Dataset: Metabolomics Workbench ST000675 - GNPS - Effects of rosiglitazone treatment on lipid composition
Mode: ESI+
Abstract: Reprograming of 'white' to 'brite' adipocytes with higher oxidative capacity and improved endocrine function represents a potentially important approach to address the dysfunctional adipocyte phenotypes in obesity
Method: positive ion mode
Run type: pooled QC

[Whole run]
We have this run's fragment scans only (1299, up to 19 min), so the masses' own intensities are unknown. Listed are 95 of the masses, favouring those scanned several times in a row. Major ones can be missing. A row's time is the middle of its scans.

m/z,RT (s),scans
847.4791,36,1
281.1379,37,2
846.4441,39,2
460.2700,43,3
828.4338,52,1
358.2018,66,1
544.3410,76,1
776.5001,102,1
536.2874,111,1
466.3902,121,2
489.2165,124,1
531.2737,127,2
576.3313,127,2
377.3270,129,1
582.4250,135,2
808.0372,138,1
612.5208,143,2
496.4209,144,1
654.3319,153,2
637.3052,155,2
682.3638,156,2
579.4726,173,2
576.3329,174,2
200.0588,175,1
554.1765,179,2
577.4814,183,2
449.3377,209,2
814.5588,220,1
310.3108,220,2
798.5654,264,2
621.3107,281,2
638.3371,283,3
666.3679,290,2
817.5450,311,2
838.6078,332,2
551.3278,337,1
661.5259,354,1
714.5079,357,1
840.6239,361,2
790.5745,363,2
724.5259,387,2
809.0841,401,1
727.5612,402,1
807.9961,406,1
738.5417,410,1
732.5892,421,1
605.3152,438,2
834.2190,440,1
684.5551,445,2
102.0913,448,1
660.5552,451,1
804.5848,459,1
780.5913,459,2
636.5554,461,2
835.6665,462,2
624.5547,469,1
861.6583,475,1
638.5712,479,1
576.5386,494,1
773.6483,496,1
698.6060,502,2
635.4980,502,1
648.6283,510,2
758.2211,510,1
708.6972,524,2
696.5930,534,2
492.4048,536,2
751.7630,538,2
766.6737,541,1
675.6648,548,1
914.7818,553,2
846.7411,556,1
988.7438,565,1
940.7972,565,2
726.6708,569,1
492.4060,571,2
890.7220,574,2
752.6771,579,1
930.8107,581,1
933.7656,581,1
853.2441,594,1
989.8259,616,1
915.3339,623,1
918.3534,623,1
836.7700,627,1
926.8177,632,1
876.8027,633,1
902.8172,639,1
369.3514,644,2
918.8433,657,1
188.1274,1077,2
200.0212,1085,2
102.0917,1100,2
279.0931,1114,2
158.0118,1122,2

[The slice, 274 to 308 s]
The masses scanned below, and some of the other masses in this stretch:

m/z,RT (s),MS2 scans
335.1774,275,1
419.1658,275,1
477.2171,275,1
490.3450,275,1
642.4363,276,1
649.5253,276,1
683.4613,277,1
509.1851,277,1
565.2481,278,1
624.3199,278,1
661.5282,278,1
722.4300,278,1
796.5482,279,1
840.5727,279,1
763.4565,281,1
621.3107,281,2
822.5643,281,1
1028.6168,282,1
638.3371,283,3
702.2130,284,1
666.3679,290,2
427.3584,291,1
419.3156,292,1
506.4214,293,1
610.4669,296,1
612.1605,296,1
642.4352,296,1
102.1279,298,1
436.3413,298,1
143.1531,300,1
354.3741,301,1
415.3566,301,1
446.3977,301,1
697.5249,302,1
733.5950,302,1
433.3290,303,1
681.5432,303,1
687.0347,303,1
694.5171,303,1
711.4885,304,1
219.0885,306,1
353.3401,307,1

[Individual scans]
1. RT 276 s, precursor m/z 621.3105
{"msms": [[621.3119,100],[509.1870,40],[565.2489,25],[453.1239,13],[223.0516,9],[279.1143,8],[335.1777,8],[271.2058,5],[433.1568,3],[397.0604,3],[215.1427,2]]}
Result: Likely formula C33H50O7P2 ([M+H]+, ion C33H51O7P2+). Estimated probability 0.95. Class: Benzene and substituted derivatives.
Annotated peaks: m/z 215.1427 C15H19O+; m/z 223.0516 C11H12O3P+; m/z 271.2058 C19H27O+; m/z 397.0604 C17H19O7P2+; m/z 433.1568 C19H31O7P2+; m/z 453.1239 C21H27O7P2+; m/z 509.1870 C25H35O7P2+; m/z 565.2489 C29H43O7P2+ (C4H8 lost); m/z 621.3119 precursor

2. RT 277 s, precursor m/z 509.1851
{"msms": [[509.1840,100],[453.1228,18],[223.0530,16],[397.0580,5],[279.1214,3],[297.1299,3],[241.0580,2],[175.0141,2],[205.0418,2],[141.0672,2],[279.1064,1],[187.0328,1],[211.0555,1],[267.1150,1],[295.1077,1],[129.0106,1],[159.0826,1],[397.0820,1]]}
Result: Likely metal adduct ion. Estimated probability 0.66.

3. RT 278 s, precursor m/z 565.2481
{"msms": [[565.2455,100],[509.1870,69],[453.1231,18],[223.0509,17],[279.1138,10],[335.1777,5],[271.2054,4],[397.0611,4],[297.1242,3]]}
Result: Ion formula probably C29H43O7P2+. Estimated probability 0.58.
Annotated peaks: m/z 271.2054 C19H27O+; m/z 297.1242 C15H22O4P+; m/z 397.0611 C17H19O7P2+; m/z 453.1231 C21H27O7P2+; m/z 509.1870 C25H35O7P2+ (C4H8 lost); m/z 565.2455 precursor

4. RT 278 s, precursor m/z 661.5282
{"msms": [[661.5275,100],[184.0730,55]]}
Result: Fragments are those of a sphingomyelin. Mass fits SM 31:1;O2, C36H73N2O6P, as [M+H]+. Only the total of carbons and double bonds is known.
Annotated peaks: m/z 184.0730 C5H15NO4P+; m/z 661.5275 precursor

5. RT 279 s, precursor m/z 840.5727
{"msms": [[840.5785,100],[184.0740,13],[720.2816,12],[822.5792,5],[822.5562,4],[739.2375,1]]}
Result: Ion formula probably C46H83NO10P+.

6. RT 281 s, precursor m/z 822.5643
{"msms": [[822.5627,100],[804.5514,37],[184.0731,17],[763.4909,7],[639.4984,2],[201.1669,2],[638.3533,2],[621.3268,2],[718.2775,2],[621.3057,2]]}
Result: Likely the lipid PC 38:6;O (C46H80NO9P, [M+H]+). Estimated probability 0.81.
Annotated peaks: m/z 184.0731 C5H15NO4P+; m/z 763.4909 C43H72O9P+ (C3H9N lost); m/z 804.5514 C46H79NO8P+ (H2O lost); m/z 822.5627 precursor

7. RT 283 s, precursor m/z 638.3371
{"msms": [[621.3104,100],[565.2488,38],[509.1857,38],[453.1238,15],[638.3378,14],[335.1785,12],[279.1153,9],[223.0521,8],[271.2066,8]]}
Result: Appears at about the same time as scan 1, and the two masses fit one molecule, C33H50O7P2, as [M+H]+ there and [M+NH4]+ here. The ion is then C33H54NO7P2+.
Annotated peaks: m/z 223.0521 C11H12O3P+; m/z 271.2066 C19H27O+; m/z 279.1153 C15H20O3P+; m/z 453.1238 C21H27O7P2+; m/z 509.1857 C25H35O7P2+; m/z 565.2488 C29H43O7P2+ (C4H11N lost); m/z 621.3104 C33H51O7P2+ (NH3 lost); m/z 638.3378 precursor
Possible structures for C33H50O7P2 [M+NH4]+ (probability): CC(C)(C)c1ccc(OP2OCC3(CO2)COP(=O)(Oc2ccc(C(C)(C)C)cc2C(C)(C)C)OC3)c(C(C)(C)C)c1: 38%; none of these: 62%

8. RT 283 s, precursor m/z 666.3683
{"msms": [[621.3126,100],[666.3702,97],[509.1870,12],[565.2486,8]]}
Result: Losses from the precursor: C2H7N to 621.3126. Tentative formulas, best first: C31H56NO14+ 0.45. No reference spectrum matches.

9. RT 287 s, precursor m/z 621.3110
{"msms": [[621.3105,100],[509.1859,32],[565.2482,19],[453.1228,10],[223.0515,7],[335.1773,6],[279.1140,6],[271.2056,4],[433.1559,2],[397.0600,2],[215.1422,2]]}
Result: Likely formula C33H50O7P2 ([M+H]+, ion C33H51O7P2+). Estimated probability 0.94. Class: Benzene and substituted derivatives.
Annotated peaks: m/z 215.1422 C15H19O+; m/z 271.2056 C19H27O+; m/z 397.0600 C17H19O7P2+; m/z 433.1559 C19H31O7P2+; m/z 453.1228 C21H27O7P2+; m/z 509.1859 C25H35O7P2+; m/z 565.2482 C29H43O7P2+ (C4H8 lost); m/z 621.3105 precursor

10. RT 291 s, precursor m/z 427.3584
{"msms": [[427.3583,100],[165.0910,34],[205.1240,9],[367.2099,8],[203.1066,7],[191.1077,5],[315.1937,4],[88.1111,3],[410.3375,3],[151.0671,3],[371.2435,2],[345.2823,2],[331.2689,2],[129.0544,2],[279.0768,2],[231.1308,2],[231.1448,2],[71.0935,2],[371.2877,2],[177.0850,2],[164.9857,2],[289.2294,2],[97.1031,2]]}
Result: Likely formula C29H46O2 ([M+H]+, ion C29H47O2+). Estimated probability 0.82. Class: Prenol lipids.
Annotated peaks: m/z 165.0910 C10H13O2+; m/z 191.1077 C12H15O2+; m/z 203.1066 C13H15O2+; m/z 205.1240 C13H17O2+; m/z 427.3583 precursor

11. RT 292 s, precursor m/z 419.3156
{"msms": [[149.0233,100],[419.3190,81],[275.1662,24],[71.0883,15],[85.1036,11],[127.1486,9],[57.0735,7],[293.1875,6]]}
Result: Likely Diisononyl phthalate, CC(C)CCCCCCOC(=O)c1ccccc1C(=O)OCCCCCCC(C)C or a close isomer (C26H42O4, [M+H]+). Estimated probability 0.76. Class: Benzene and substituted derivatives.
Annotated peaks: m/z 127.1486 C9H19+; m/z 149.0233 C8H5O3+; m/z 275.1662 C17H23O3+; m/z 419.3190 precursor

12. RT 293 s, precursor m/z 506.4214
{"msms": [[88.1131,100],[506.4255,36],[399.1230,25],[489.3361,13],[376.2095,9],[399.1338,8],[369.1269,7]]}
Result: Small ions: 88.1131 C5H14N+. Tentative formulas, best first: C31H56NO4+ 0.21. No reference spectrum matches.

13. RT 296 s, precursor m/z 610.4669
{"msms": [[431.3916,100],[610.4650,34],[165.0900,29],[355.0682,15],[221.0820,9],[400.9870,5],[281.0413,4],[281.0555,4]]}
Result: Likely formula C35H60O7 ([M+NH4]+, ion C35H64NO7+). Estimated probability 0.87.
Annotated peaks: m/z 221.0820 C12H13O4+; m/z 431.3916 C29H51O2+; m/z 610.4650 precursor
Possible structures for C35H60O7 [M+NH4]+ (probability): Cc1c(C)c2c(c(C)c1OC1OC(CO)C(O)C(O)C1O)CCC(C)(CCCC(C)CCCC(C)CCCC(C)C)O2: 46%; Cc1c(C)c2c(c(C)c1OC1OC(C(O)CO)C(O)C1O)CCC(C)(CCCC(C)CCCC(C)CCCC(C)C)O2: 5%; Cc1c(C)c2c(c(C)c1OC(=O)OCC(O)C(C)(O)CO)CCC(C)(CCCC(C)CCCC(C)CCCC(C)C)O2: 3%; none of these: 46%

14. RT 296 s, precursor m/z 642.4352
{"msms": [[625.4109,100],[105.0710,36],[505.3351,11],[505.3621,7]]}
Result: Ion formula probably C38H60NO7+. Estimated probability 0.51.
Annotated peaks: m/z 105.0710 C8H9+; m/z 625.4109 C38H57O7+ (NH3 lost)
Possible structures for C38H56O7 [M+NH4]+ (probability): CCCCCCCCCCCCCCCC(=O)OCC(O)C1OC(c2ccc(C)cc2)OC2COC(c3ccc(C)cc3)OC21 (in silico): 10%; none of these: 90%

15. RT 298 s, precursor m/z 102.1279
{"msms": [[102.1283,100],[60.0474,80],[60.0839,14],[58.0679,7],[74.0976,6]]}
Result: Ion formula probably C6H16N+.

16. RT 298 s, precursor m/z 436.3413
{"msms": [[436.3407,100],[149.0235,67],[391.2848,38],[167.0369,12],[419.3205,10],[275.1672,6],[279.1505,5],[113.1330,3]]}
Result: Likely formula C26H42O4 ([M+NH4]+, ion C26H46NO4+). Estimated probability 0.93. Class: Benzene and substituted derivatives.
Annotated peaks: m/z 113.1330 C8H17+; m/z 149.0235 C8H5O3+; m/z 391.2848 C24H39O4+ (C2H7N lost); m/z 436.3407 precursor

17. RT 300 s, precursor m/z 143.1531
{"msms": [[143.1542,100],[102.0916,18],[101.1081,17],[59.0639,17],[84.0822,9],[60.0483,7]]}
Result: Ion formula probably C8H19N2+. The call may need more than this one scan.

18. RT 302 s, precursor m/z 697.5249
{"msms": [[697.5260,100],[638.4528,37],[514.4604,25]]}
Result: [M+Na]+ of SM 32:1;O2, C37H75N2O6P. Estimated probability 0.97.
Annotated peaks: m/z 638.4528 C34H66NNaO6P+ (C3H9N lost); m/z 697.5260 precursor

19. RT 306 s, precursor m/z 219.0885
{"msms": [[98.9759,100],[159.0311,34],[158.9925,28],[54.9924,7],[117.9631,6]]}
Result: Likely metal adduct ion. Estimated probability 0.71.

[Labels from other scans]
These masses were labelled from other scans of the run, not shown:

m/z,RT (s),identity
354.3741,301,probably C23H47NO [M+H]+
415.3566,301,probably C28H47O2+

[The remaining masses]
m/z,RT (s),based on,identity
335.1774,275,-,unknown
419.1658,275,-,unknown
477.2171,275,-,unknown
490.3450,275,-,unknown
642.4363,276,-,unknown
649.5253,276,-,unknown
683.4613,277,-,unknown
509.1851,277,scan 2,probably a metal adduct ion
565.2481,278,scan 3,tentatively C29H43O7P2+
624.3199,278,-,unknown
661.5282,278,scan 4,"SM 31:1;O2, C36H73N2O6P [M+H]+"
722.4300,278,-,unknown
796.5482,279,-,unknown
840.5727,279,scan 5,tentatively C46H83NO10P+
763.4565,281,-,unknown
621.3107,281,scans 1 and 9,probably C33H50O7P2 [M+H]+
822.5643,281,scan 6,"likely PC 38:6;O, C46H80NO9P [M+H]+"
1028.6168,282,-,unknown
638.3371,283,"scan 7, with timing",probably [M+NH4]+ of the molecule that gives 621.3107 (C33H50O7P2)
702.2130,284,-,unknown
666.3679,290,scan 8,unknown
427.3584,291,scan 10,probably C29H46O2 [M+H]+
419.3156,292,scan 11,"likely Diisononyl phthalate or an isomer, C26H42O4 [M+H]+, usually a lab contaminant"
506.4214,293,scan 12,unknown
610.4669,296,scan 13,probably C35H60O7 [M+NH4]+
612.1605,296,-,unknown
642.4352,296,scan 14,tentatively C38H60NO7+
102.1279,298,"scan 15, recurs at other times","tentatively C6H16N+ (perhaps background, or a peak's tail)"
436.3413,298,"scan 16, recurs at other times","probably C26H42O4 [M+NH4]+ (perhaps background, or a peak's tail)"
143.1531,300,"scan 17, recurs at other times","tentatively C8H19N2+ (perhaps background, or a peak's tail)"
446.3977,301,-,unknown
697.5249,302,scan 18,"SM 32:1;O2, C37H75N2O6P [M+Na]+"
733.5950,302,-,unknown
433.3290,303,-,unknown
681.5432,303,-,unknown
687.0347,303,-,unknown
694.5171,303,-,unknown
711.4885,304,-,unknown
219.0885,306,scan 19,probably a metal adduct ion
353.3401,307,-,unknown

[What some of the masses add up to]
- At 281 s, 2 masses probably come from one molecule, C33H50O7P2: 621.3107 [M+H]+ and 638.3371 [M+NH4]+.